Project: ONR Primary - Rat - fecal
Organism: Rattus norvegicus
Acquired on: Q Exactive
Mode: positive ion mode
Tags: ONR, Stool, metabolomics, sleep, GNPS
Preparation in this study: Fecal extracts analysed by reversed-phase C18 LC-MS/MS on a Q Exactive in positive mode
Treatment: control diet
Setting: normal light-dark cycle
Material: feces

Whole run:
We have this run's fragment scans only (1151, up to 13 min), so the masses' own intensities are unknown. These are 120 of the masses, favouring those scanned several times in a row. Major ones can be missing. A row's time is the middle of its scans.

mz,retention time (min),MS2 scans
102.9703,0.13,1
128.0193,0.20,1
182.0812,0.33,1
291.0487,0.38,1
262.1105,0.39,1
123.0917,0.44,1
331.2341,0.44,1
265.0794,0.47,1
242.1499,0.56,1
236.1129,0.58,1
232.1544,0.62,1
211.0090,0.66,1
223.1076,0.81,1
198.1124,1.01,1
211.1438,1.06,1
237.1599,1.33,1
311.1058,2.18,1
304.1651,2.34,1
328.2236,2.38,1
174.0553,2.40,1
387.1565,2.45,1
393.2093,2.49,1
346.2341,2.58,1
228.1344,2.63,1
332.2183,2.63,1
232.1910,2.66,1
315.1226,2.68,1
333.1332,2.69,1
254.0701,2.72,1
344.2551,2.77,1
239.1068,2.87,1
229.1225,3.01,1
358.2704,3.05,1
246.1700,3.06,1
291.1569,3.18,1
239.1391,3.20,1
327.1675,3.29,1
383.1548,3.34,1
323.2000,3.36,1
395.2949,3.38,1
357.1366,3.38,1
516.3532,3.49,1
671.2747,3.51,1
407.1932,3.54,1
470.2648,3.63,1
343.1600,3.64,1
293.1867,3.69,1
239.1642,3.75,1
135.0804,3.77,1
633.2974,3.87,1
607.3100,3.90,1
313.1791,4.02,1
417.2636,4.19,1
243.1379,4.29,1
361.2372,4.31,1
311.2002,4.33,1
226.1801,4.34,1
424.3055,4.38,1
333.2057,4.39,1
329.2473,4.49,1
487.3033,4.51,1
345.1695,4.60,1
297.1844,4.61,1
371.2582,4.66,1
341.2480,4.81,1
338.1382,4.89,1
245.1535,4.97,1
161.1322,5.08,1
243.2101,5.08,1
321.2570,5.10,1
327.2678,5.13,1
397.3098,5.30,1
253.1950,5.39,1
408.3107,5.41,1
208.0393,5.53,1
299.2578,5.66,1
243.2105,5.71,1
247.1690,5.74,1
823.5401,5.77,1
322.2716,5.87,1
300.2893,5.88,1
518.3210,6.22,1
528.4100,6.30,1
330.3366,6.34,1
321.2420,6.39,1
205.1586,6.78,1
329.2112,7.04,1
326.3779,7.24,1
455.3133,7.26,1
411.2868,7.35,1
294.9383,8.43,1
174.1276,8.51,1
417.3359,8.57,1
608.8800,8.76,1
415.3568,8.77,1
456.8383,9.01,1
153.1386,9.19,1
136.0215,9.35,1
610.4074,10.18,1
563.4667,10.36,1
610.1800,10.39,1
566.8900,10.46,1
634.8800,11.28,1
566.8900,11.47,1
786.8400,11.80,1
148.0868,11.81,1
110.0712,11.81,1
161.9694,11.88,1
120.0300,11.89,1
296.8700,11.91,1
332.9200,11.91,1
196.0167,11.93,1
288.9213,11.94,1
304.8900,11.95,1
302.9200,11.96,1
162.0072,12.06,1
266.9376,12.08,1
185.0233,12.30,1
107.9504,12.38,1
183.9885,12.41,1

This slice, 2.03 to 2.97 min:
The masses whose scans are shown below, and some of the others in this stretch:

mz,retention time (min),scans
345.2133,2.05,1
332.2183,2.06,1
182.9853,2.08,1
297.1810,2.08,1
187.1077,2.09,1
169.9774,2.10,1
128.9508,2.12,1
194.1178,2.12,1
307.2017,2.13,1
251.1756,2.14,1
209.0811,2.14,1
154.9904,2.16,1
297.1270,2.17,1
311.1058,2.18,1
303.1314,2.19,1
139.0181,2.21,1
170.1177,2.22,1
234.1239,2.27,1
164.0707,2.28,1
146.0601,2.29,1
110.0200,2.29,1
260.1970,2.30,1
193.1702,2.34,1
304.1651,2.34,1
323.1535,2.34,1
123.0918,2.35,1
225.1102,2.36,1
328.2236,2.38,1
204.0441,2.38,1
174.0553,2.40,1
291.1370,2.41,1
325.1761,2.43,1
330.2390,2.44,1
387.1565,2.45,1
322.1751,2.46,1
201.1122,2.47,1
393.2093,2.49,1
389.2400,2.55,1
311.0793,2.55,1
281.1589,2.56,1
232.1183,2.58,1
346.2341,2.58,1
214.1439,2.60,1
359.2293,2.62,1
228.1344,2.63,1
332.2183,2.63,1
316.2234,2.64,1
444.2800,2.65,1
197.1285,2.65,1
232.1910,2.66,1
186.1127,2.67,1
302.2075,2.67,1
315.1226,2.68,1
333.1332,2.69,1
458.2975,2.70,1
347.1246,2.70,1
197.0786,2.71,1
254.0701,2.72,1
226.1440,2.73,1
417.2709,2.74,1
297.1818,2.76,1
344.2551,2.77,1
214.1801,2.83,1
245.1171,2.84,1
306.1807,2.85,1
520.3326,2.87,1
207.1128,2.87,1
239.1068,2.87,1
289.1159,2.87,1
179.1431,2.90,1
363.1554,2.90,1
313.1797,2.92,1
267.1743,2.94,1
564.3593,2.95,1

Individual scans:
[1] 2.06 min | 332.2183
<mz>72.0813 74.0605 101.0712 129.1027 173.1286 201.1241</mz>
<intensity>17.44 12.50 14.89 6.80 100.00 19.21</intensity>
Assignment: Ion C15H30N3O5+, likely [M+H]+ of C15H29N3O5; structure open. Class: Carboxylic acids and derivatives.
Structure candidates for C15H29N3O5 [M+H]+, most likely first: 0.21 Thr-Val-Leu, CC(C)CC(NC(=O)C(NC(=O)C(N)C(C)O)C(C)C)C(=O)O | 0.09 Thr-Val-Ile, CCC(C)C(NC(=O)C(NC(=O)C(N)C(C)O)C(C)C)C(=O)O | 0.70 other
Assigned peaks: m/z 72.0813 C4H10N+ | m/z 74.0605 C3H8NO+ | m/z 101.0712 C4H9N2O+ | m/z 129.1027 C6H13N2O+ | m/z 173.1286 C8H17N2O2+ | m/z 201.1241 C9H17N2O3+

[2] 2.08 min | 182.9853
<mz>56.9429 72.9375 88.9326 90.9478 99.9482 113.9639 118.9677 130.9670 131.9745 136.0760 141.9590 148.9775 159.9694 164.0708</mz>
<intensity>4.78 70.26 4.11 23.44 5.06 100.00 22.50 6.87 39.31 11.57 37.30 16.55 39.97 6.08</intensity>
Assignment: Likely inorganic or metal-containing ion.

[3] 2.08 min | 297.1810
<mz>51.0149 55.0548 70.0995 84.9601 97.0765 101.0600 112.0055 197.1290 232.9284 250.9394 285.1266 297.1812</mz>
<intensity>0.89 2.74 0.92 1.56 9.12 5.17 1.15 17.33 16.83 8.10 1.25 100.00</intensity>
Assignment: Ion formula probably C15H25N2O4+.
Assigned peaks: m/z 55.0548 C4H7+ | m/z 97.0765 C5H9N2+ | m/z 101.0600 C5H9O2+ | m/z 197.1290 C10H17N2O2+ | m/z 297.1812 C15H25N2O4+ precursor

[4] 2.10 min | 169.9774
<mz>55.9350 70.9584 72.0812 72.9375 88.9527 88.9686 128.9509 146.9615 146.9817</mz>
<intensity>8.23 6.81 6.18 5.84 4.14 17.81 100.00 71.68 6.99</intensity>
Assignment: Likely inorganic or metal-containing ion.

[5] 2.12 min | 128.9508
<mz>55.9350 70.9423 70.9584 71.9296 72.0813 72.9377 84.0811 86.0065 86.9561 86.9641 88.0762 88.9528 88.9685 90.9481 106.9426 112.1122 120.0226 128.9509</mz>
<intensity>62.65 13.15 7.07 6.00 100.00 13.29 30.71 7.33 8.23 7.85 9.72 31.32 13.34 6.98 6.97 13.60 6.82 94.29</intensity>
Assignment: Unknown.

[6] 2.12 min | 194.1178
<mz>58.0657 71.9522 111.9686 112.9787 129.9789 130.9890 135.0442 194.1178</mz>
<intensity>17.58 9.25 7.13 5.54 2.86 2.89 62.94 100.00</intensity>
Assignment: Ion C11H16NO2+, likely [M]+ of C11H16NO2; structure open.
Structure candidates for C11H16NO2 [M]+, most likely first: 0.48 (4-carboxyphenyl)methyl-trimethylazanium, C[N+](C)(C)Cc1ccc(C(=O)O)cc1 | 0.03 (3-carboxyphenyl)methyl-trimethylazanium, C[N+](C)(C)Cc1cccc(C(=O)O)c1 | 0.49 other
Assigned peaks: m/z 58.0657 C3H8N+ | m/z 135.0442 C8H7O2+ | m/z 194.1178 C11H16NO2+ precursor

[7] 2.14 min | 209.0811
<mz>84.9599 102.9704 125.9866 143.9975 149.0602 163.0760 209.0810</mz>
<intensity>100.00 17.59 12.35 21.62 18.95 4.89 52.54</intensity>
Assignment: Ion formula probably C11H13O4+. A better scan would help confirm this. Much of the strong signal is not assigned to this ion.

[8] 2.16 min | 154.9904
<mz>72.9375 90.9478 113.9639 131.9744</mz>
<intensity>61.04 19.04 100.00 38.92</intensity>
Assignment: Likely inorganic or metal-containing ion.

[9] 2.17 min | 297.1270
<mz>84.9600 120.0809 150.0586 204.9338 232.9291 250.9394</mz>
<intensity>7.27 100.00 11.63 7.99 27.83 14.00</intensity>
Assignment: [M+H]+ of C14H20N2O3S; probably H-Phe-Met-OH, CSCCC(NC(=O)C(N)Cc1ccccc1)C(=O)O or a near isomer. Class: Carboxylic acids and derivatives.
Assigned peaks: m/z 120.0809 C8H10N+ | m/z 150.0586 C5H12NO2S+

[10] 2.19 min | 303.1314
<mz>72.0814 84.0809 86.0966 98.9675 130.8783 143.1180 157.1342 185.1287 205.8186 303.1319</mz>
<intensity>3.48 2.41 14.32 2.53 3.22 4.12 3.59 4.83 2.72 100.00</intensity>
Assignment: Ion formula probably C14H20N2NaO4+. Another ion of the same compound would help confirm this.
Assigned peaks: m/z 72.0814 C4H10N+ | m/z 84.0809 C5H10N+ | m/z 86.0966 C5H12N+ | m/z 143.1180 C7H15N2O+ | m/z 157.1342 C8H17N2O+ | m/z 185.1287 C9H17N2O2+ | m/z 303.1319 C14H20N2NaO4+ precursor

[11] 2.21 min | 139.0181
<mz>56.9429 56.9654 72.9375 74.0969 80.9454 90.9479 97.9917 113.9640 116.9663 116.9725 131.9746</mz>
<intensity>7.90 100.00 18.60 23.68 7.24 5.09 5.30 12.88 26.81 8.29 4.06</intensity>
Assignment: Likely inorganic or metal-containing ion.

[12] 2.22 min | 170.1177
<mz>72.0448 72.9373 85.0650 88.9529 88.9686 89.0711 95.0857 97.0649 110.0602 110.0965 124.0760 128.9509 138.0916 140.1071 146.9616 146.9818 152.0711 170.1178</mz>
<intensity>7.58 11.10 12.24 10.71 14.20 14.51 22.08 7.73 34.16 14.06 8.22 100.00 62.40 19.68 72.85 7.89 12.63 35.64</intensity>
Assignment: Ion C9H16NO2+, likely [M+H]+ of C9H15NO2; structure open. Much of the strong signal is not assigned to this ion.

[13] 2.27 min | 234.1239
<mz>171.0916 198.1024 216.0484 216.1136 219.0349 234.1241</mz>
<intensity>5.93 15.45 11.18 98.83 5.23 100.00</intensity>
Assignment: Ion formula probably C12H16N3O2+.
Assigned peaks: m/z 171.0916 C11H11N2+ | m/z 198.1024 C12H12N3+ | m/z 216.1136 C12H14N3O+ | m/z 234.1241 C12H16N3O2+ precursor

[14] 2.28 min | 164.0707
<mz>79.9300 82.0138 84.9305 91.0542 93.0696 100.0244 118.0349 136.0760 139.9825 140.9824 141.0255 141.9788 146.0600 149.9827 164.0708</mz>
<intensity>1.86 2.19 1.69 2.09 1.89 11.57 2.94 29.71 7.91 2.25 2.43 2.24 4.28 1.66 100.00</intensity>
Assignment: Ion formula probably C9H10NO2+. A better scan would help confirm this.
Structure candidates for C9H9NO2 [M+H]+, most likely first: 0.13 CN1CC2=C(C(=O)CC=C2)C1=O | 0.11 O=CNC=Cc1ccc(O)cc1 | 0.05 4-(aziridin-1-yl)-5-methylcyclohexa-3,5-diene-1,2-dione, CC1=CC(=O)C(=O)C=C1N1CC1 | 0.05 N-[(E)-2-(3-hydroxyphenyl)ethenyl]formamide, O=CNC=Cc1cccc(O)c1 | 0.66 other
Assigned peaks: m/z 91.0542 C7H7+ | m/z 93.0696 C7H9+ | m/z 136.0760 C8H10NO+ | m/z 146.0600 C9H8NO+ | m/z 164.0708 C9H10NO2+ precursor

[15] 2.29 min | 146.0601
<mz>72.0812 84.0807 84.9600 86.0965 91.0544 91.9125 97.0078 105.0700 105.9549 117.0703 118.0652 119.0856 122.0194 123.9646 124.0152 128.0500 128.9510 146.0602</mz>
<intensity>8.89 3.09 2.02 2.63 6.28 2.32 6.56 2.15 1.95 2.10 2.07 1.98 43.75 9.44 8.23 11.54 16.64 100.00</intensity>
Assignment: Composition C9H8NO+; not identified further.

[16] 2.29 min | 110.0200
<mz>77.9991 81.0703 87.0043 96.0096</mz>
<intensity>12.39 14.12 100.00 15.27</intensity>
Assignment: Likely inorganic or metal-containing ion. A better scan would help confirm this.

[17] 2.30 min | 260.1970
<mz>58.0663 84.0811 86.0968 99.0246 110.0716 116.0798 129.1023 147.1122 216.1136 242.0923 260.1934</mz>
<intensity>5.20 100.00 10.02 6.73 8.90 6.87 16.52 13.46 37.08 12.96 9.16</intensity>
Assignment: [M+H]+ of C12H25N3O3; probably H-Lys-Leu-OH, CC(C)CC(NC(=O)C(N)CCCCN)C(=O)O or a near isomer.
Structure candidates for C12H25N3O3 [M+H]+, most likely first: 0.27 H-Lys-Leu-OH, CC(C)CC(NC(=O)C(N)CCCCN)C(=O)O | 0.04 Lysyl-Isoleucine, CCC(C)C(NC(=O)C(N)CCCCN)C(=O)O | 0.69 other
Assigned peaks: m/z 84.0811 C5H10N+ | m/z 86.0968 C5H12N+ | m/z 110.0716 C5H8N3+ | m/z 129.1023 C6H13N2O+ | m/z 147.1122 C6H15N2O2+

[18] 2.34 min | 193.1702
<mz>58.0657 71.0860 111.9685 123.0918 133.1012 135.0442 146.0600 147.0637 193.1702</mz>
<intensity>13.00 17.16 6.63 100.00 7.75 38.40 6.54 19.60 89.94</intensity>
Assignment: Ion formula probably C12H21N2+.
Assigned peaks: m/z 58.0657 C3H8N+ | m/z 71.0860 C5H11+ | m/z 123.0918 C7H11N2+ | m/z 133.1012 C10H13+ | m/z 193.1702 C12H21N2+ precursor

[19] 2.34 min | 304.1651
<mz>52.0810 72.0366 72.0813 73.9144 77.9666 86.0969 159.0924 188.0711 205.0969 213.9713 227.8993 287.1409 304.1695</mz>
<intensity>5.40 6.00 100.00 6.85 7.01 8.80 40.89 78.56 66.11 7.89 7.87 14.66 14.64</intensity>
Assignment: [M+H]+ of C16H21N3O3; probably Val-trp, CC(C)C(N)C(=O)NC(Cc1c[nH]c2ccccc12)C(=O)O or a near isomer. Class: Carboxylic acids and derivatives.
Assigned peaks: m/z 72.0813 C4H10N+ | m/z 86.0969 C5H12N+ | m/z 159.0924 C10H11N2+ | m/z 188.0711 C11H10NO2+ | m/z 205.0969 C11H13N2O2+ | m/z 304.1695 C16H22N3O3+ precursor

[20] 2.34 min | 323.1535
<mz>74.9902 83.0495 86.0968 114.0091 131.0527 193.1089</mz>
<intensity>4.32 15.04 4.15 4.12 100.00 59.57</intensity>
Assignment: Tentative formulas, best first: C15H23N4O2S+, score 0.74. Top candidate: [M+H]+ of C15H22N4O2S. If C15H23N4O2S+: peaks explained: 193.1089 C9H13N4O+, 131.0527 C6H11OS+, 86.0968 C5H12N+, 83.0495 C5H7O+, 74.9902 C2H3OS+.

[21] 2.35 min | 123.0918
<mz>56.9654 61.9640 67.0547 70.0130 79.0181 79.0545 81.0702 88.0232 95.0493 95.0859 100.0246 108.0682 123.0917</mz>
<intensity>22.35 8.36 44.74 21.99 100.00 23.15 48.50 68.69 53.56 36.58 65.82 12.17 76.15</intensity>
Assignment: Ion formula probably C7H11N2+. A better scan would help confirm this.

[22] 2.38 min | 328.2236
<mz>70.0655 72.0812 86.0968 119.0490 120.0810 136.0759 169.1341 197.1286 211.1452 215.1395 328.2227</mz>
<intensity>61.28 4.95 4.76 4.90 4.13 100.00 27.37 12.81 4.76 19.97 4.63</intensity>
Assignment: Tentatively Ile-Pro-Val, CCC(C)C(N)C(=O)N1CCCC1C(=O)NC(C(=O)O)C(C)C or a related isomer (C16H29N3O4, [M+H]+).
Assigned peaks: m/z 70.0655 C4H8N+ | m/z 72.0812 C4H10N+ | m/z 86.0968 C5H12N+ | m/z 119.0490 C8H7O+ | m/z 120.0810 C8H10N+ | m/z 136.0759 C8H10NO+ | m/z 169.1341 C9H17N2O+ | m/z 197.1286 C10H17N2O2+ | m/z 211.1452 C11H19N2O2+ | m/z 215.1395 C10H19N2O3+ | m/z 328.2227 C16H30N3O4+ precursor

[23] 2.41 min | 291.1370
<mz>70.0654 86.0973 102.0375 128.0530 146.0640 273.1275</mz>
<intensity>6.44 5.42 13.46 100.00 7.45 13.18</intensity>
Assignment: Level 4: C12H22N2O4S | [M+H]+.
Assigned peaks: m/z 70.0654 C4H8N+ | m/z 86.0973 C5H12N+ | m/z 102.0375 C4H8NS+ | m/z 128.0530 C6H10NS+ | m/z 146.0640 C6H12NOS+ | m/z 273.1275 C12H21N2O3S+

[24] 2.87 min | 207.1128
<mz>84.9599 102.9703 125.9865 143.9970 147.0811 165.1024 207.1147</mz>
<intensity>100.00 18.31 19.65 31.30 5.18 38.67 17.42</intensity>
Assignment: Likely calcium adduct ion: CaC5H19N4O2+.

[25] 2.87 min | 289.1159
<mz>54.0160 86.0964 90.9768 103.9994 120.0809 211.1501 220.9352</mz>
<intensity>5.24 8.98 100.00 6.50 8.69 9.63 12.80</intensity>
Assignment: Composition C13H18N2NaO4+; not identified further. Another ion of the same compound would help confirm this.

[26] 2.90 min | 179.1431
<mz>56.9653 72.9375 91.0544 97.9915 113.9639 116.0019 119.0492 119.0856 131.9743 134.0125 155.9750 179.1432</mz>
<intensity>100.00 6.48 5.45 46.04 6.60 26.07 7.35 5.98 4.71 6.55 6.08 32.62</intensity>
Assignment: Ion formula probably C12H19O+. May be an in-source fragment. Much of the strong signal is not assigned to this ion.

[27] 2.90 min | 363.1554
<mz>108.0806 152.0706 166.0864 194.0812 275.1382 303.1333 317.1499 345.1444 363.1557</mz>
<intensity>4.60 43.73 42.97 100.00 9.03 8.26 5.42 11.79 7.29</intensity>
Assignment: Ion formula probably C18H23N2O6+.
Assigned peaks: m/z 108.0806 C7H10N+ | m/z 152.0706 C8H10NO2+ | m/z 166.0864 C9H12NO2+ | m/z 194.0812 C10H12NO3+ | m/z 303.1333 C16H19N2O4+ | m/z 317.1499 C17H21N2O4+ | m/z 345.1444 C18H21N2O5+ | m/z 363.1557 C18H23N2O6+ precursor

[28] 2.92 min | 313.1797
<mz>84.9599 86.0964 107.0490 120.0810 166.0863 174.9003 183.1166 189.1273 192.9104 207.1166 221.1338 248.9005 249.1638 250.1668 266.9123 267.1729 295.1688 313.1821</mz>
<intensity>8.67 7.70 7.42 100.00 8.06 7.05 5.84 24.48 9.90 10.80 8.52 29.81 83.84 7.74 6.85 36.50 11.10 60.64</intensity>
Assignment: Precursor loses H2O to 295.1688, CH2O2 + H2O to 249.1638. Low-mass fragments fit 120.0810 C8H10N+, 107.0490 C7H7O+, 86.0964 C5H12N+. Often a marker: 120.0810 (phenylalanine immonium); isomers are possible.

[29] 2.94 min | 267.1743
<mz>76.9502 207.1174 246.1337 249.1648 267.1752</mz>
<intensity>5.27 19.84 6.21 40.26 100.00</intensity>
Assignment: Ion C19H23O+, likely [M+H]+ of C19H22O; structure open.
Structure candidates for C19H22O [M+H]+, most likely first: 0.07 2,2,3,3-tetramethyl-4,4-diphenyloxetane, CC1(C)OC(c2ccccc2)(c2ccccc2)C1(C)C | 0.06 Cc1cccc(CC(O)c2ccc3c(c2)CCCC3)c1 | 0.87 other
Assigned peaks: m/z 207.1174 C16H15+ | m/z 249.1648 C19H21+ | m/z 267.1752 C19H23O+ precursor

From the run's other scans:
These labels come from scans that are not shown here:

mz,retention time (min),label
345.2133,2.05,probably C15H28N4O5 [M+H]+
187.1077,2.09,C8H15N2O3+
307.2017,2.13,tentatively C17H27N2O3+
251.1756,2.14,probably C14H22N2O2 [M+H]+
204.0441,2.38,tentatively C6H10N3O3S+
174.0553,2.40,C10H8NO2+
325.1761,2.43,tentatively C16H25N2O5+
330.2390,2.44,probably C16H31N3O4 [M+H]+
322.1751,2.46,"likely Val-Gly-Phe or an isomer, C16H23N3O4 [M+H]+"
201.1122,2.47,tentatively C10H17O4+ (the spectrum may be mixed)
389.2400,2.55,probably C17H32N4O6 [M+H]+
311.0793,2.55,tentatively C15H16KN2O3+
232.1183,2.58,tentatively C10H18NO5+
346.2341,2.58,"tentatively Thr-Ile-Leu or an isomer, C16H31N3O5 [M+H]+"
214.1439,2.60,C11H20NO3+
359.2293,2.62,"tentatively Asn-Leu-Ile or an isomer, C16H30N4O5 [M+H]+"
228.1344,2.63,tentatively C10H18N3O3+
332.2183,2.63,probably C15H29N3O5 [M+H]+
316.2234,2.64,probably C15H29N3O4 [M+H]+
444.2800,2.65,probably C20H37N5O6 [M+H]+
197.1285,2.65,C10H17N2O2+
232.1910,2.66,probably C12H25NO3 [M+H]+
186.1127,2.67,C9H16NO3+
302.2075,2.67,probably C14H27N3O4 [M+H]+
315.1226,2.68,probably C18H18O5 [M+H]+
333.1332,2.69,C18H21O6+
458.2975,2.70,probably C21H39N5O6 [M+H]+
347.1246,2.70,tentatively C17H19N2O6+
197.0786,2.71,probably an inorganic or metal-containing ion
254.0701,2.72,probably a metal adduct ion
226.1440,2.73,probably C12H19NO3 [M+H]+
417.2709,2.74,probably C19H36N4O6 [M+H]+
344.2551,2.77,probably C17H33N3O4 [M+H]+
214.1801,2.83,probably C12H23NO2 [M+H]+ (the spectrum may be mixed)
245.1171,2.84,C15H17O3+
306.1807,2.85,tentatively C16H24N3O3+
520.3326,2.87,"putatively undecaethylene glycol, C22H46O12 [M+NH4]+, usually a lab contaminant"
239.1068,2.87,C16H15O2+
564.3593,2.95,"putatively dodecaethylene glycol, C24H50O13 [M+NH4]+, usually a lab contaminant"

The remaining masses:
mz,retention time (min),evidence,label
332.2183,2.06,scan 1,probably C15H29N3O5 [M+H]+
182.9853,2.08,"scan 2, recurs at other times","probably an inorganic or metal-containing ion (perhaps background, or a peak's tail)"
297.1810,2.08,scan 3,tentatively C15H25N2O4+
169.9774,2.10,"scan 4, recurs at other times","probably an inorganic or metal-containing ion (perhaps background, or a peak's tail)"
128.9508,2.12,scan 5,unassigned
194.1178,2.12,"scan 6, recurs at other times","probably C11H16NO2 [M]+ (perhaps background, or a peak's tail)"
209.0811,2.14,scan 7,tentatively C11H13O4+ (the spectrum may be mixed)
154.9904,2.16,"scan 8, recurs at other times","probably an inorganic or metal-containing ion (perhaps background, or a peak's tail)"
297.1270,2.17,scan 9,"likely H-Phe-Met-OH or an isomer, C14H20N2O3S [M+H]+"
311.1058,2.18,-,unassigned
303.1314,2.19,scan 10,tentatively C14H20N2NaO4+
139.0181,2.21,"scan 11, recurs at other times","probably an inorganic or metal-containing ion (perhaps background, or a peak's tail)"
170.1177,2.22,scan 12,probably C9H15NO2 [M+H]+ (the spectrum may be mixed)
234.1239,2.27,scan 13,tentatively C12H16N3O2+
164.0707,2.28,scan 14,tentatively C9H10NO2+
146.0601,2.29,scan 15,probably C9H8NO+
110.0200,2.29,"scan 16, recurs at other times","probably an inorganic or metal-containing ion (perhaps background, or a peak's tail)"
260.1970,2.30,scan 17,"likely H-Lys-Leu-OH or an isomer, C12H25N3O3 [M+H]+"
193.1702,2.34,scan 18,tentatively C12H21N2+
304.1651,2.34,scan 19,"likely Val-trp or an isomer, C16H21N3O3 [M+H]+"
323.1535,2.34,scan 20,unassigned
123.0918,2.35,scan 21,tentatively C7H11N2+
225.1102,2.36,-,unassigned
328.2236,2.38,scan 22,"tentatively Ile-Pro-Val or an isomer, C16H29N3O4 [M+H]+"
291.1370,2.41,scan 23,probably C12H22N2O4S [M+H]+
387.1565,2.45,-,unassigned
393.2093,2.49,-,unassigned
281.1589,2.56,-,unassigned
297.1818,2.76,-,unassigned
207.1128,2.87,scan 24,probably a calcium adduct ion
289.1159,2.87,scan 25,probably C13H18N2NaO4+
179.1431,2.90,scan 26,tentatively C12H19O+ (the spectrum may be mixed)
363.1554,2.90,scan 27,tentatively C18H23N2O6+
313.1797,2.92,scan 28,unassigned
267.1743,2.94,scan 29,probably C19H22O [M+H]+